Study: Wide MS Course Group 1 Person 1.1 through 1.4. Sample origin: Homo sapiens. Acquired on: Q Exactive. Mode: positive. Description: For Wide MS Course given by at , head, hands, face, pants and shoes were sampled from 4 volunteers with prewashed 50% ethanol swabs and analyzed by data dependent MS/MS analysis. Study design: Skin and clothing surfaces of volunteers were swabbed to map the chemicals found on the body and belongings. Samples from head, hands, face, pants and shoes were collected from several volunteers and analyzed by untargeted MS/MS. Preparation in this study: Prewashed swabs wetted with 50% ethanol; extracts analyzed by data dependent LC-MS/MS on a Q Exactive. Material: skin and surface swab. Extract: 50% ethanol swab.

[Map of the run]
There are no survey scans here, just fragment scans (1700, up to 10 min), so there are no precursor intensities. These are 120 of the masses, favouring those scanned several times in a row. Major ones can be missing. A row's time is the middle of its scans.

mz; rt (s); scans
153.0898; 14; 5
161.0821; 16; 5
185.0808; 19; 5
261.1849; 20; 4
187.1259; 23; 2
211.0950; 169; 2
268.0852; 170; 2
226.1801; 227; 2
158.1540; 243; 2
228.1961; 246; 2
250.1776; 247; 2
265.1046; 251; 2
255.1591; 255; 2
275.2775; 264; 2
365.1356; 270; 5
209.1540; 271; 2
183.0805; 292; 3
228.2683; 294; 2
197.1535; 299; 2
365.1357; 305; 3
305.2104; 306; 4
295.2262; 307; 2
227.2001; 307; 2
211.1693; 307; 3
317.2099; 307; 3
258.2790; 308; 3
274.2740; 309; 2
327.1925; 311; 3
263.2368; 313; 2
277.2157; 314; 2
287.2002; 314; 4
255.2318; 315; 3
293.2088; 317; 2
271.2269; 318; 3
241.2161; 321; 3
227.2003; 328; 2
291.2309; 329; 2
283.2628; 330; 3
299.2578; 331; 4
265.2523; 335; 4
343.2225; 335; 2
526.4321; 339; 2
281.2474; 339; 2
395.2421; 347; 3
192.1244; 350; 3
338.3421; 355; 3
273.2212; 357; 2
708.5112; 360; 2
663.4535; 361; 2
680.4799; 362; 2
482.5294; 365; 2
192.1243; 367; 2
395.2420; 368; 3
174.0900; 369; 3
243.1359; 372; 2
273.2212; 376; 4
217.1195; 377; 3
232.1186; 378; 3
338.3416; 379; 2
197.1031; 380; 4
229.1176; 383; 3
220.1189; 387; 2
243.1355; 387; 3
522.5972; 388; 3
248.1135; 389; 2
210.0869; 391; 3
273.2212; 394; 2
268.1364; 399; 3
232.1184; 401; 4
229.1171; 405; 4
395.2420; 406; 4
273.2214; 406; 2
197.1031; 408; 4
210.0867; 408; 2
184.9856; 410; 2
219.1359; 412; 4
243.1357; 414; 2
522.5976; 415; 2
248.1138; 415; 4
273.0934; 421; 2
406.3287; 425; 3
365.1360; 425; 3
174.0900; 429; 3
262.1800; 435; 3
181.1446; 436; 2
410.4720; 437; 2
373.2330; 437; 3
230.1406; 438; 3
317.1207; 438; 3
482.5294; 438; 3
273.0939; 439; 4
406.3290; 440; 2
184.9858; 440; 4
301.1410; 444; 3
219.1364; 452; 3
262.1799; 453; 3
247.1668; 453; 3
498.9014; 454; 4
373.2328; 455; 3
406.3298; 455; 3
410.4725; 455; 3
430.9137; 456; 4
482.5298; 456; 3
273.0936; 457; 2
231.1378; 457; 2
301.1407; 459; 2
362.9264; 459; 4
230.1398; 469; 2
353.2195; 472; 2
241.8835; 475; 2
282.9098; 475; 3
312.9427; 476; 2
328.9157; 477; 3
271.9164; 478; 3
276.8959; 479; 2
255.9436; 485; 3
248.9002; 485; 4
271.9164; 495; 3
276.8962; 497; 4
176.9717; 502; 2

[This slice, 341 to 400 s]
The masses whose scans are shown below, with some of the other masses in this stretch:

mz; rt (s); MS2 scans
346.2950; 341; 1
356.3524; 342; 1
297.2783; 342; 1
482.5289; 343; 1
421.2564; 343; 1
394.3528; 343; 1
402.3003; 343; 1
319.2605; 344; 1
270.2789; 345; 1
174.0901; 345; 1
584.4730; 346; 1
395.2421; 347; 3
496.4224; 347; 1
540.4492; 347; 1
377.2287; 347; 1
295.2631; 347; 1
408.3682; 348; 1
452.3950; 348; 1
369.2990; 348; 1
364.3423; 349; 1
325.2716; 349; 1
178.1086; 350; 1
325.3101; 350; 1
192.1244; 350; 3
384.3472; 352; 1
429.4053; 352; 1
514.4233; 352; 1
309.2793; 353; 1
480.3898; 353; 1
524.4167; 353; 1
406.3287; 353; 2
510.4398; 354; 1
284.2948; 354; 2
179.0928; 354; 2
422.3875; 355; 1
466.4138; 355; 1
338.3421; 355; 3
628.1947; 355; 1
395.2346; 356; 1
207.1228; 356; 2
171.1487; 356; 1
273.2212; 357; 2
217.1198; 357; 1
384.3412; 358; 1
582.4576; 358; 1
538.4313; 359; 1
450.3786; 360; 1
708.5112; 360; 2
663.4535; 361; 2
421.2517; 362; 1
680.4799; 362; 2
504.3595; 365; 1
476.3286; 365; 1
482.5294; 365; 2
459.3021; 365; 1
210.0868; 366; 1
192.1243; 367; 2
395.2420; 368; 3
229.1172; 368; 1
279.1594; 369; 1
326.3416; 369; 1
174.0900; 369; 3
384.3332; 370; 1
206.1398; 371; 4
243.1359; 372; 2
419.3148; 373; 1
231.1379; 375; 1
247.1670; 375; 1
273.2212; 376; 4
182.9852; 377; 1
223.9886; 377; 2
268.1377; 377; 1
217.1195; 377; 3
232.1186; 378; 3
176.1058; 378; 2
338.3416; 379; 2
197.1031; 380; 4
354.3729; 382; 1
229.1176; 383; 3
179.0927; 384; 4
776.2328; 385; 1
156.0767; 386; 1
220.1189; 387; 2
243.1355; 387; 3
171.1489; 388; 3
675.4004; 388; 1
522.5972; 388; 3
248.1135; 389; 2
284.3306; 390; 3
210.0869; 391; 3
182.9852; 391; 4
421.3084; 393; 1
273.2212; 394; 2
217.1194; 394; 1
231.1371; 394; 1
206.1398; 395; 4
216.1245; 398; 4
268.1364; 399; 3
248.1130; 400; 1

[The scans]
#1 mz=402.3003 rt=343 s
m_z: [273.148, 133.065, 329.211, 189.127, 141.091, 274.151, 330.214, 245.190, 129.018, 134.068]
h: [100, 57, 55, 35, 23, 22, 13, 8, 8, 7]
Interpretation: Candidate ion formulas, none certain: C25H40NO3+, score 0.88. Top candidate: [M+H]+ of C25H39NO3. Assuming C25H40NO3+: assigned ions: 329.211 C21H29O3+, 273.148 C17H21O3+, 245.190 C17H25O+, 189.127 C13H17O+, 141.091 C8H13O2+, 133.065 C9H9O+.

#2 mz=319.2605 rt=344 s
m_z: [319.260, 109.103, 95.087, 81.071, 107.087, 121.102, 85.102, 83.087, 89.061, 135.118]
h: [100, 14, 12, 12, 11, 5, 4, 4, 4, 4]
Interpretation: The ion is C19H36NaO2+. A better scan would help confirm this.

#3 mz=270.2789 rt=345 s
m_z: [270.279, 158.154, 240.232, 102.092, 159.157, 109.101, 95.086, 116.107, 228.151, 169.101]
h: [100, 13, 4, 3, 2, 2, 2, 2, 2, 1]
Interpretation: Ion C17H36NO+, likely [M+H]+ of C17H35NO; structure open. Estimated probability 0.87.
Structure candidates for C17H35NO [M+H]+, most likely first:
- N-octylnonanamide, CCCCCCCCNC(=O)CCCCCCCC (0.27)
- 7-methyl-N-octyloctanamide, CCCCCCCCNC(=O)CCCCCC(C)C (0.04)
- something else (0.69)
Assigned peaks:
- 270.279: C17H36NO+ precursor
- 240.232: C15H30NO+ loss of C2H6
- 158.154: C9H20NO+ loss of C8H16
- 116.107: C6H14NO+ loss of C11H22
- 109.101: C8H13+
- 102.092: C5H12NO+ loss of C12H24
- 95.086: C7H11+

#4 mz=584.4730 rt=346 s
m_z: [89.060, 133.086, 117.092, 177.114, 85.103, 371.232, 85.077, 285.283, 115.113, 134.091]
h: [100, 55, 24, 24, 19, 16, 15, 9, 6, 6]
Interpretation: The ion is C30H66NO9+. A better scan would help confirm this. Estimated probability 0.91.
Assigned peaks:
- 177.114: C11H15NO+•
- 133.086: C6H13O3+
- 115.113: C7H15O+
- 89.060: C4H9O2+

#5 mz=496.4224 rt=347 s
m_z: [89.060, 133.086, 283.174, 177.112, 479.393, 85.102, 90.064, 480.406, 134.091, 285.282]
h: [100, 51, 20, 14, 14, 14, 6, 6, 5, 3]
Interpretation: Ion C26H58NO7+, likely [M+NH4]+ of C26H54O7; structure open. A better scan would help confirm this. Estimated probability 0.77.
Structure candidates for C26H54O7 [M+NH4]+, most likely first:
- 3,6,9,12,15,18-Hexaoxadotriacontan-1-ol, CCCCCCCCCCCCCCOCCOCCOCCOCCOCCOCCO (0.25)
- CCCCCCCCCCCCC(C)OCCOCCOCCOCCOCCOCCO (in silico) (0.05)
- something else (0.70)
Assigned peaks:
- 479.393: C26H55O7+ loss of NH3
- 85.102: C6H13+

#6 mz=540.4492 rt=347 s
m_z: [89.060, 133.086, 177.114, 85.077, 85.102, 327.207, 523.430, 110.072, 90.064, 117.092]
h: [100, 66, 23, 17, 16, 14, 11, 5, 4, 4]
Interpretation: Ion formula probably C28H62NO8+. Estimated probability 0.81.
Assigned peaks:
- 85.102: C6H13+

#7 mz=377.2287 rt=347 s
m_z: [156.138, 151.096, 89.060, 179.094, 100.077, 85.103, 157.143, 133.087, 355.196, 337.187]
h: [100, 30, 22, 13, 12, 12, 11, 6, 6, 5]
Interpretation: Small ions: 89.060 C4H9O2+. Candidate ion formulas, none certain: C17H33N2O7+, score 0.08.

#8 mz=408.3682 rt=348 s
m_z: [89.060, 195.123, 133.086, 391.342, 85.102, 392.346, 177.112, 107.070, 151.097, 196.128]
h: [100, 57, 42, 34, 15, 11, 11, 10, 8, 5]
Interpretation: [M+NH4]+ of C22H46O5; a weak lead is 2-[2-[2-(2-tetradecoxyethoxy)ethoxy]ethoxy]ethanol, CCCCCCCCCCCCCCOCCOCCOCCOCCO or something close to it. Estimated probability 0.69. Class: Organooxygen compounds.
Assigned peaks:
- 391.342: C22H47O5+ loss of NH3
- 195.123: C8H19O5+
- 151.097: C6H15O4+
- 107.070: C4H11O3+
- 85.102: C6H13+

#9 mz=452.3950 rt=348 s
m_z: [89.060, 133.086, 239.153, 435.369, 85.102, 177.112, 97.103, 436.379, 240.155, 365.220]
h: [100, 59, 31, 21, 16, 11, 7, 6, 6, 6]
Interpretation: [M+NH4]+ of C24H50O6; a weak lead is CCCCCCCCCCCCCCOCCOCCOCCOCCOCCO or something close to it. Estimated probability 0.55. Class: Organooxygen compounds.
Assigned peaks:
- 435.369: C24H51O6+ loss of NH3
- 85.102: C6H13+

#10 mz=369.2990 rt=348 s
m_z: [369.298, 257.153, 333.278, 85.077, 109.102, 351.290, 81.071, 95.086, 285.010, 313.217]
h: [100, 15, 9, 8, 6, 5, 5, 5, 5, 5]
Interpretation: Ion formula probably C20H42NaO4+. This ion alone may not settle the call.

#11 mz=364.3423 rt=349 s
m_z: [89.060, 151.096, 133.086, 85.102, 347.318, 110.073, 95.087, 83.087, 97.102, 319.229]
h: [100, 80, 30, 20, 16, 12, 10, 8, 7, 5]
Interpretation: [M+NH4]+ of C20H42O4; a weak lead is 2-[2-(2-tetradecoxyethoxy)ethoxy]ethanol, CCCCCCCCCCCCCCOCCOCCOCCO or something close to it. Estimated probability 0.59.
Assigned peaks:
- 347.318: C20H43O4+ loss of NH3
- 151.096: C6H15O4+
- 97.102: C7H13+
- 85.102: C6H13+
- 83.087: C6H11+

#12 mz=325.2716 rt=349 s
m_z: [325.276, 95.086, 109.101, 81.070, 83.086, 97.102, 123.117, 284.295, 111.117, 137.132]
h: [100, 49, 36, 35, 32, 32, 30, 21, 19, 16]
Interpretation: Ion formula probably C20H37O3+. Estimated probability 0.80.
Assigned peaks:
- 325.276: C20H37O3+ precursor
- 137.132: C10H17+ loss of C10H20O3
- 123.117: C9H15+
- 111.117: C8H15+
- 109.101: C8H13+
- 97.102: C7H13+
- 95.086: C7H11+
- 83.086: C6H11+
- 81.070: C6H9+

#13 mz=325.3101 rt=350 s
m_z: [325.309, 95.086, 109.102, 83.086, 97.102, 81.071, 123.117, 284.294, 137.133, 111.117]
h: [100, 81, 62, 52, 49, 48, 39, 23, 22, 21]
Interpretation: Candidate ion formulas, none certain: C21H41O2+, score 0.76. Top candidate: [M+H]+ of C21H40O2. Assuming C21H41O2+: fragments: 137.133 C10H17+, 123.117 C9H15+, 111.117 C8H15+, 109.102 C8H13+, 97.102 C7H13+, 95.086 C7H11+, 83.086 C6H11+, 81.071 C6H9+.

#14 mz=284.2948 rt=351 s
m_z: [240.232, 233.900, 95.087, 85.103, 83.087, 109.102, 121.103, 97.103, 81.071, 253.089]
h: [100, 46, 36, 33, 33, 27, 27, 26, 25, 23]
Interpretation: Ion C18H38NO+, likely [M+H]+ of C18H37NO; structure open.

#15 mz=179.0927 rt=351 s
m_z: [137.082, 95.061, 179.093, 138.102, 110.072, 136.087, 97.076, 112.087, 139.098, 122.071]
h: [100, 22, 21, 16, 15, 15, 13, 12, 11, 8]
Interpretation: Ion C8H11N4O+, likely [M+H]+ of C8H10N4O; structure open. Estimated probability 0.83.
Assigned peaks:
- 179.093: C8H11N4O+ precursor
- 137.082: C6H9N4+ loss of C2H2O
- 136.087: C7H10N3+ loss of HNCO
- 122.071: C6H8N3+ loss of C2H3NO
- 112.087: C5H10N3+ loss of C3HNO
- 110.072: C5H8N3+ loss of C3H3NO
- 97.076: C5H9N2+ loss of C3H2N2O
- 95.061: C5H7N2+ loss of C3H4N2O

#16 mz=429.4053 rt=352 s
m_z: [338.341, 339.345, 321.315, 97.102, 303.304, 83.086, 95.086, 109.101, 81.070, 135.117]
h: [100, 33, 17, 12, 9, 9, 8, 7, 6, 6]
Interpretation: Small ions: 135.117 C10H15+, 109.101 C8H13+, 97.102 C7H13+, 95.086 C7H11+, 83.086 C6H11+, 81.070 C6H9+.

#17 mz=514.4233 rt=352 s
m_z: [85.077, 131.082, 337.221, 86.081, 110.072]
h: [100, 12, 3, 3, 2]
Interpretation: Small ions: 131.082 C5H11N2O2+, 85.077 C4H9N2+.

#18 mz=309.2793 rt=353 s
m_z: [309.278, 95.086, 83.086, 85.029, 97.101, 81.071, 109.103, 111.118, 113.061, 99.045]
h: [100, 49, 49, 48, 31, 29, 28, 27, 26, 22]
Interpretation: Ion formula probably C20H37O2+. A better scan would help confirm this. Estimated probability 0.84.
Assigned peaks:
- 309.278: C20H37O2+ precursor
- 97.101: C7H13+
- 95.086: C7H11+
- 85.029: C4H5O2+
- 83.086: C6H11+
- 81.071: C6H9+

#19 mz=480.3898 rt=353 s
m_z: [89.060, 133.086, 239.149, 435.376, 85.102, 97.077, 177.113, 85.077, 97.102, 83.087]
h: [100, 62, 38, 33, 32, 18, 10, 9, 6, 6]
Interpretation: Ion formula probably C25H54NO7+. Estimated probability 0.66.
Assigned peaks:
- 239.149: C10H23O6+
- 97.102: C7H13+
- 85.102: C6H13+
- 83.087: C6H11+

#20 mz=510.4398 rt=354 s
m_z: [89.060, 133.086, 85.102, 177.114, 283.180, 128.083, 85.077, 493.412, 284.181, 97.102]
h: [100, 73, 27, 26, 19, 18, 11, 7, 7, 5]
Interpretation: Small ions: 133.086 C6H13O3+, 89.060 C4H9O2+.

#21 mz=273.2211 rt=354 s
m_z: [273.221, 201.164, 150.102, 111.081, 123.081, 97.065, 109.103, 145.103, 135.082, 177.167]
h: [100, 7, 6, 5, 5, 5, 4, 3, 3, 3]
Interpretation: Ion formula probably C19H29O+. A better scan would help confirm this.

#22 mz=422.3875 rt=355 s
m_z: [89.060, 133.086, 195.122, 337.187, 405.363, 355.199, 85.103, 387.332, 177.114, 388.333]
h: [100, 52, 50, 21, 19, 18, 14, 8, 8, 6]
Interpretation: Neutral losses: NH3 to 405.363. Small ions: 89.060 C4H9O2+.

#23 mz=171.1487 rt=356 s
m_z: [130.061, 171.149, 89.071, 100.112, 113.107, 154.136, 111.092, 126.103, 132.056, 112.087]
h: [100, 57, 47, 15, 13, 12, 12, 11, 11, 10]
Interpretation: Ion formula probably C9H19N2O+.

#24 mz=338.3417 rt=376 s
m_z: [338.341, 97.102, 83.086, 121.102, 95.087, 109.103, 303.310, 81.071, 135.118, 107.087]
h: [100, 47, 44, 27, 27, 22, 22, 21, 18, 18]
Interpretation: Ion C22H44NO+, likely [M+H]+ of C22H43NO; structure open. Estimated probability 0.91. Class: Fatty Acyls. A better scan would help confirm this.
Assigned peaks:
- 338.341: C22H44NO+ precursor
- 135.118: C10H15+
- 121.102: C9H13+
- 107.087: C8H11+
- 97.102: C7H13+
- 95.087: C7H11+
- 83.086: C6H11+
- 81.071: C6H9+

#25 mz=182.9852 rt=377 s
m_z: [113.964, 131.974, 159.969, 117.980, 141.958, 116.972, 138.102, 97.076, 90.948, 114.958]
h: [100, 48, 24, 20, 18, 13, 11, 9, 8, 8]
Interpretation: Reads as inorganic or metal-containing ion. Estimated probability 0.80.

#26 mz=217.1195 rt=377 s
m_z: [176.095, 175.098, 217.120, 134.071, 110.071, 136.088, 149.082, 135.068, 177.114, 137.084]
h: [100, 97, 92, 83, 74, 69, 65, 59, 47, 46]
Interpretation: Ion formula probably C10H13N6+. A better scan would help confirm this. Estimated probability 0.72.
Assigned peaks:
- 217.120: C10H13N6+ precursor
- 175.098: C9H11N4+ loss of CH2N2
- 149.082: C7H9N4+ loss of C3H4N2
- 135.068: C6H7N4+ loss of C4H6N2
- 134.071: C7H8N3+ loss of C3H5N3
- 110.071: C5H8N3+ loss of C5H5N3

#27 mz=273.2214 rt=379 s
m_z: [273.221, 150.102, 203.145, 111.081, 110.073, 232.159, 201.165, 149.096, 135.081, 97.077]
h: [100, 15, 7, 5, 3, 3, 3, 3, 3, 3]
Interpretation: Ion formula probably C19H29O+. A better scan would help confirm this.

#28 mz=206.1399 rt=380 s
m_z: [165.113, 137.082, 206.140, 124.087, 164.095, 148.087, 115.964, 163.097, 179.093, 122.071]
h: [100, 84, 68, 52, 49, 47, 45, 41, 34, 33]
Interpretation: Ion formula probably C10H16N5+. Estimated probability 0.68.
Assigned peaks:
- 206.140: C10H16N5+ precursor
- 165.113: C8H13N4+ loss of C2H3N
- 163.097: C8H11N4+ loss of C2H5N
- 148.087: C8H10N3+ loss of C2H6N2
- 137.082: C6H9N4+ loss of C4H7N
- 124.087: C6H10N3+ loss of C4H6N2
- 122.071: C6H8N3+ loss of C4H8N2

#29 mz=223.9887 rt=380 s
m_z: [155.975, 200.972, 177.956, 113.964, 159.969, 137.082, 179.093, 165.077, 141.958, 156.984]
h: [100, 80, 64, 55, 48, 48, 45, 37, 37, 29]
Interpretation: Reads as inorganic or metal-containing ion. A better scan would help confirm this. Estimated probability 0.78.

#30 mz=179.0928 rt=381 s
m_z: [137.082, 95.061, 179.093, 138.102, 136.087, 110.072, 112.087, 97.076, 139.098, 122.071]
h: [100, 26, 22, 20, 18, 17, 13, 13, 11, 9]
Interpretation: Ion C8H11N4O+, likely [M+H]+ of C8H10N4O; structure open. Estimated probability 0.83.
Assigned peaks:
- 179.093: C8H11N4O+ precursor
- 137.082: C6H9N4+ loss of C2H2O
- 136.087: C7H10N3+ loss of HNCO
- 122.071: C6H8N3+ loss of C2H3NO
- 112.087: C5H10N3+ loss of C3HNO
- 110.072: C5H8N3+ loss of C3H3NO
- 97.076: C5H9N2+ loss of C3H2N2O
- 95.061: C5H7N2+ loss of C3H4N2O

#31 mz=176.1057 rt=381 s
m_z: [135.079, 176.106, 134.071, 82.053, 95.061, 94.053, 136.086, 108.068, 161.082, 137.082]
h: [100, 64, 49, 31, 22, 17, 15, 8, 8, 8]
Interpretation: Small ions: 134.071 C7H8N3+.

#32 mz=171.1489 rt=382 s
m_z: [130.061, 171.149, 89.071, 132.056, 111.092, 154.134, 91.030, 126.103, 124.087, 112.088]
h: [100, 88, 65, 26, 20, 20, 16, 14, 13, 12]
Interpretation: Ion formula probably C9H19N2O+. The call may need more than this one scan.

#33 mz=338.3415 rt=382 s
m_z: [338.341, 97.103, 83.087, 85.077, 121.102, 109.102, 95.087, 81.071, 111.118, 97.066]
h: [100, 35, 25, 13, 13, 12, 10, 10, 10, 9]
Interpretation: The ion is C22H44NO+.

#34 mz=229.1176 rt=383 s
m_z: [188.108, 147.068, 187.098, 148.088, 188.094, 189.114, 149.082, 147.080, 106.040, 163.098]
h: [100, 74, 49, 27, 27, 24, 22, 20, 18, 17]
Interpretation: Small ions: 106.040 C5H4N3+.

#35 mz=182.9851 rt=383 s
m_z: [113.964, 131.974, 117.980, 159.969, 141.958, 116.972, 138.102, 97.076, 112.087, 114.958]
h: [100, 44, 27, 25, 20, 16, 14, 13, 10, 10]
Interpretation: Reads as inorganic or metal-containing ion. Estimated probability 0.80.

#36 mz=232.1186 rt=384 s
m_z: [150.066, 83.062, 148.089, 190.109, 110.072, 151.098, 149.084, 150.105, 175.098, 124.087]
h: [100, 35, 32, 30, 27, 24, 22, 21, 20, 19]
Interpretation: Ion formula probably C11H14N5O+. The call may need more than this one scan. Estimated probability 0.57.
Assigned peaks:
- 190.109: C9H12N5+ loss of C2H2O
- 175.098: C9H11N4+ loss of C2H3NO
- 151.098: C7H11N4+ loss of C4H3NO
- 150.066: C7H8N3O+ loss of C4H6N2
- 149.084: C9H11NO+•
- 124.087: C6H10N3+ loss of C5H4N2O
- 110.072: C5H8N3+ loss of C6H6N2O

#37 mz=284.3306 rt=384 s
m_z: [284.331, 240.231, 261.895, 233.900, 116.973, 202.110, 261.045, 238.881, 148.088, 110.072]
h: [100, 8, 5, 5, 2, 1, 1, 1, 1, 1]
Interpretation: No annotation.

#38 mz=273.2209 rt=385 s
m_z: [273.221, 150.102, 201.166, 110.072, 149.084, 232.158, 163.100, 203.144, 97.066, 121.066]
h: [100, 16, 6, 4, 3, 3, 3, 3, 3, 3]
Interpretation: Ion formula probably C19H29O+. A better scan would help confirm this.

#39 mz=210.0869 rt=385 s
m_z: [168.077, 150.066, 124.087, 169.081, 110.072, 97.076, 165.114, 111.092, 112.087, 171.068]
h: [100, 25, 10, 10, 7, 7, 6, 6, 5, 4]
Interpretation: Ion formula probably C9H12N3O3+. Estimated probability 0.85.
Assigned peaks:
- 168.077: C7H10N3O2+ loss of C2H2O
- 150.066: C7H8N3O+ loss of C2H4O2
- 124.087: C6H10N3+ loss of C3H2O3
- 112.087: C5H10N3+ loss of C4H2O3
- 111.092: C6H11N2+ loss of C3HNO3
- 110.072: C5H8N3+ loss of C4H4O3
- 97.076: C5H9N2+ loss of C4H3NO3

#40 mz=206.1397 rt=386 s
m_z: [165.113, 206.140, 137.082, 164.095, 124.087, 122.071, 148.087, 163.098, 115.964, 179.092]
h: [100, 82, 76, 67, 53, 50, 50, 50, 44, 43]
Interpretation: Ion formula probably C10H16N5+. Estimated probability 0.68.
Assigned peaks:
- 206.140: C10H16N5+ precursor
- 165.113: C8H13N4+ loss of C2H3N
- 163.098: C8H11N4+ loss of C2H5N
- 148.087: C8H10N3+ loss of C2H6N2
- 137.082: C6H9N4+ loss of C4H7N
- 124.087: C6H10N3+ loss of C4H6N2
- 122.071: C6H8N3+ loss of C4H8N2

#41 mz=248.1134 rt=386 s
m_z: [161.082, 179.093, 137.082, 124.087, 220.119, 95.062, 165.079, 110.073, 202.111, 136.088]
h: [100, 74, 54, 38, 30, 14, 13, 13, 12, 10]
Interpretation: Ion formula probably C11H14N5O2+. Estimated probability 0.61.
Assigned peaks:
- 220.119: C10H14N5O+ loss of CO
- 179.093: C8H11N4O+ loss of C3H3NO
- 165.079: C9H11NO2+•
- 161.082: C8H9N4+ loss of C3H5NO2
- 137.082: C6H9N4+ loss of C5H5NO2
- 124.087: C6H10N3+ loss of C5H4N2O2

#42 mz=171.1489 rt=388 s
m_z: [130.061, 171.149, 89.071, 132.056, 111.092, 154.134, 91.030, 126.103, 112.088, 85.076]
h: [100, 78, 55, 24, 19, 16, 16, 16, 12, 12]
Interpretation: Ion formula probably C9H19N2O+. The call may need more than this one scan.

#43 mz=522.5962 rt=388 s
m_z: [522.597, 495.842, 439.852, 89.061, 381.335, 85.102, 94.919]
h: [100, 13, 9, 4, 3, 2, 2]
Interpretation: Ion formula probably C36H76N+. A better scan would help confirm this.

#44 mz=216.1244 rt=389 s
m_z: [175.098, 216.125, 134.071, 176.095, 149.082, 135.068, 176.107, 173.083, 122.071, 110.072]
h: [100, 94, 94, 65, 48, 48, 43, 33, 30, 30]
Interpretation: Ion formula probably C11H14N5+. The call may need more than this one scan. Estimated probability 0.80.
Assigned peaks:
- 216.125: C11H14N5+ precursor
- 175.098: C9H11N4+ loss of C2H3N
- 173.083: C9H9N4+ loss of C2H5N
- 149.082: C7H9N4+ loss of C4H5N
- 134.071: C7H8N3+ loss of C4H6N2
- 122.071: C6H8N3+ loss of C5H6N2
- 110.072: C5H8N3+ loss of C6H6N2

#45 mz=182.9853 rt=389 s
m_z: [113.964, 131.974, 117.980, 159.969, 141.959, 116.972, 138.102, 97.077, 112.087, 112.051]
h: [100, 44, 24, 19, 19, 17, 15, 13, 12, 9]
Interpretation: Reads as inorganic or metal-containing ion. Estimated probability 0.80.

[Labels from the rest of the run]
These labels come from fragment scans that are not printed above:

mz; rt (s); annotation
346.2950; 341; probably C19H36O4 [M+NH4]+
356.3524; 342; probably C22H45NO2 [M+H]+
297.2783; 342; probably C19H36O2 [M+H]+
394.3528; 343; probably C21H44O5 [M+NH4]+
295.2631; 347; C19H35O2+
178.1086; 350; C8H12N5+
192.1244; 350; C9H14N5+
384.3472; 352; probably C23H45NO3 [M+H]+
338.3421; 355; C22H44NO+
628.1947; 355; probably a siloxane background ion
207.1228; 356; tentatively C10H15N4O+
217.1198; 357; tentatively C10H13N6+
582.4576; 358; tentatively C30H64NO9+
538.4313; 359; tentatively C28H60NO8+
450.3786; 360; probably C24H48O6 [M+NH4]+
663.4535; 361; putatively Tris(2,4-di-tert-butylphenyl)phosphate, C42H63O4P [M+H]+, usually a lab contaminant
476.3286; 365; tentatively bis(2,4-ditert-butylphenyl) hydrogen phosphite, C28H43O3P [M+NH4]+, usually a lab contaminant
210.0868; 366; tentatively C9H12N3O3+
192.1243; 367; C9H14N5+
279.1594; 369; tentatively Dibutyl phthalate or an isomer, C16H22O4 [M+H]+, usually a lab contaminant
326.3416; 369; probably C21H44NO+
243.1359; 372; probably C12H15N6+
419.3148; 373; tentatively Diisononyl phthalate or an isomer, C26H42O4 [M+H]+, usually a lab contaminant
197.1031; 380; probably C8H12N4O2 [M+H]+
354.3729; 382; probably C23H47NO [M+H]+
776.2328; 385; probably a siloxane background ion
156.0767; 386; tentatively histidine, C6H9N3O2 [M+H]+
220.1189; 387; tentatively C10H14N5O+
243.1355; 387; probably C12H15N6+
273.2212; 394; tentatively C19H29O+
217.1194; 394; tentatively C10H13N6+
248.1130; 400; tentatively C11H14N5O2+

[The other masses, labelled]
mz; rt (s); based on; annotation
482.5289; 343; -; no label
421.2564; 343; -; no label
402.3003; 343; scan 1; no label
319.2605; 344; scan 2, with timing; probably [M+Na]+ of the molecule that gives 297.2783 (C19H36O2)
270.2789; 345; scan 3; probably C17H35NO [M+H]+
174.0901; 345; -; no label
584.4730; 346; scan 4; probably C30H66NO9+
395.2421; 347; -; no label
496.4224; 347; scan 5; probably C26H54O7 [M+NH4]+, in a PEG-type series, so probably a contaminant
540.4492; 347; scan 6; tentatively C28H62NO8+, in a PEG-type series, so probably a contaminant
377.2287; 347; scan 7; no label
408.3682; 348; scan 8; tentatively 2-[2-[2-(2-tetradecoxyethoxy)ethoxy]ethoxy]ethanol or an isomer, C22H46O5 [M+NH4]+, usually a lab contaminant
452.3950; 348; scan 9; tentatively CCCCCCCCCCCCCCOCCOCCOCCOCCOCCO or an isomer, C24H50O6 [M+NH4]+, usually a lab contaminant
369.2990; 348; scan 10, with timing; probably [M+Na]+ of the molecule that gives 364.3423 (tentatively 2-[2-(2-tetradecoxyethoxy)ethoxy]ethanol or an isomer), usually a lab contaminant
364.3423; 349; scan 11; tentatively 2-[2-(2-tetradecoxyethoxy)ethoxy]ethanol or an isomer, C20H42O4 [M+NH4]+, usually a lab contaminant
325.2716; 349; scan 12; tentatively C20H37O3+
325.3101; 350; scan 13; no label
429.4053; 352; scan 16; no label
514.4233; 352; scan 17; no label
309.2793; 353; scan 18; tentatively C20H37O2+
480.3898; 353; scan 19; tentatively C25H54NO7+
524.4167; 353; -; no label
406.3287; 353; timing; probably [M+Na]+ of the molecule that gives 384.3472 (C23H45NO3)
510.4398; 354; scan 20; no label
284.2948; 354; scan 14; probably C18H37NO [M+H]+
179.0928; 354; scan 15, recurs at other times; probably C8H10N4O [M+H]+ (perhaps background, or a peak's tail)
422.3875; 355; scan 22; no label
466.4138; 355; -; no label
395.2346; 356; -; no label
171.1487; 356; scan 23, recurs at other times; tentatively C9H19N2O+ (perhaps background, or a peak's tail)
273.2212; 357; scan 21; tentatively C19H29O+
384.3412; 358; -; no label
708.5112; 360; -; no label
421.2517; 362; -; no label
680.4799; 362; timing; probably [M+NH4]+ of the molecule that gives 663.4535 (putatively Tris(2,4-di-tert-butylphenyl)phosphate), usually a lab contaminant
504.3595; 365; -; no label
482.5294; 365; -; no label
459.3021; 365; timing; probably [M+H]+ of the molecule that gives 476.3286 (C28H43O3P), usually a lab contaminant
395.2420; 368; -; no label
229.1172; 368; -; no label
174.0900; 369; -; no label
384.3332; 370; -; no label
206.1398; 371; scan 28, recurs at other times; tentatively C10H16N5+ (perhaps background, or a peak's tail)
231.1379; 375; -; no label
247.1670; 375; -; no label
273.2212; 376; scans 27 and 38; tentatively C19H29O+
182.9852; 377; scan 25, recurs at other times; probably an inorganic or metal-containing ion (perhaps background, or a peak's tail)
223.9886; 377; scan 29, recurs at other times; probably an inorganic or metal-containing ion (perhaps background, or a peak's tail)
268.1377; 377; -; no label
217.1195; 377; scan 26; tentatively C10H13N6+
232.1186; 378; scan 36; tentatively C11H14N5O+
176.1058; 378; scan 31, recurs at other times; no label (perhaps background, or a peak's tail)
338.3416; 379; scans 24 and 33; probably C22H43NO [M+H]+
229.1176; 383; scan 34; no label
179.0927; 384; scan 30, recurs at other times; probably C8H10N4O [M+H]+ (perhaps background, or a peak's tail)
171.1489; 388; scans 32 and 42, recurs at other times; tentatively C9H19N2O+ (perhaps background, or a peak's tail)
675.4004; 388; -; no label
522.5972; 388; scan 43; tentatively C36H76N+
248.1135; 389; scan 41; tentatively C11H14N5O2+
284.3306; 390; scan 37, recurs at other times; no label (perhaps background, or a peak's tail)
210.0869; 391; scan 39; tentatively C9H12N3O3+
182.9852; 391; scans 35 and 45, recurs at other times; probably an inorganic or metal-containing ion (perhaps background, or a peak's tail)
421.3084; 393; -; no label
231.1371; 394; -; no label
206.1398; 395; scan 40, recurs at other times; tentatively C10H16N5+ (perhaps background, or a peak's tail)
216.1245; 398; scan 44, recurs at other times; tentatively C11H14N5+ (perhaps background, or a peak's tail)
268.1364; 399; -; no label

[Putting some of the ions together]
- At 342 s, 2 masses probably come from one molecule, C19H36O2: 297.2783 [M+H]+ and 319.2605 [M+Na]+.
- At 349 s, 2 masses probably come from one molecule, tentatively 2-[2-(2-tetradecoxyethoxy)ethoxy]ethanol or an isomer (C20H42O4), usually a lab contaminant: 364.3423 [M+NH4]+ and 369.2990 [M+Na]+.
- At 352 s, 2 masses probably come from one molecule, C23H45NO3: 384.3472 [M+H]+ and 406.3287 [M+Na]+.
- At 361 s, 2 masses probably come from one molecule, putatively Tris(2,4-di-tert-butylphenyl)phosphate (C42H63O4P), usually a lab contaminant: 663.4535 [M+H]+ and 680.4799 [M+NH4]+.
- At 365 s, 2 masses probably come from one molecule, tentatively bis(2,4-ditert-butylphenyl) hydrogen phosphite (C28H43O3P), usually a lab contaminant: 476.3286 [M+NH4]+ and 459.3021 [M+H]+.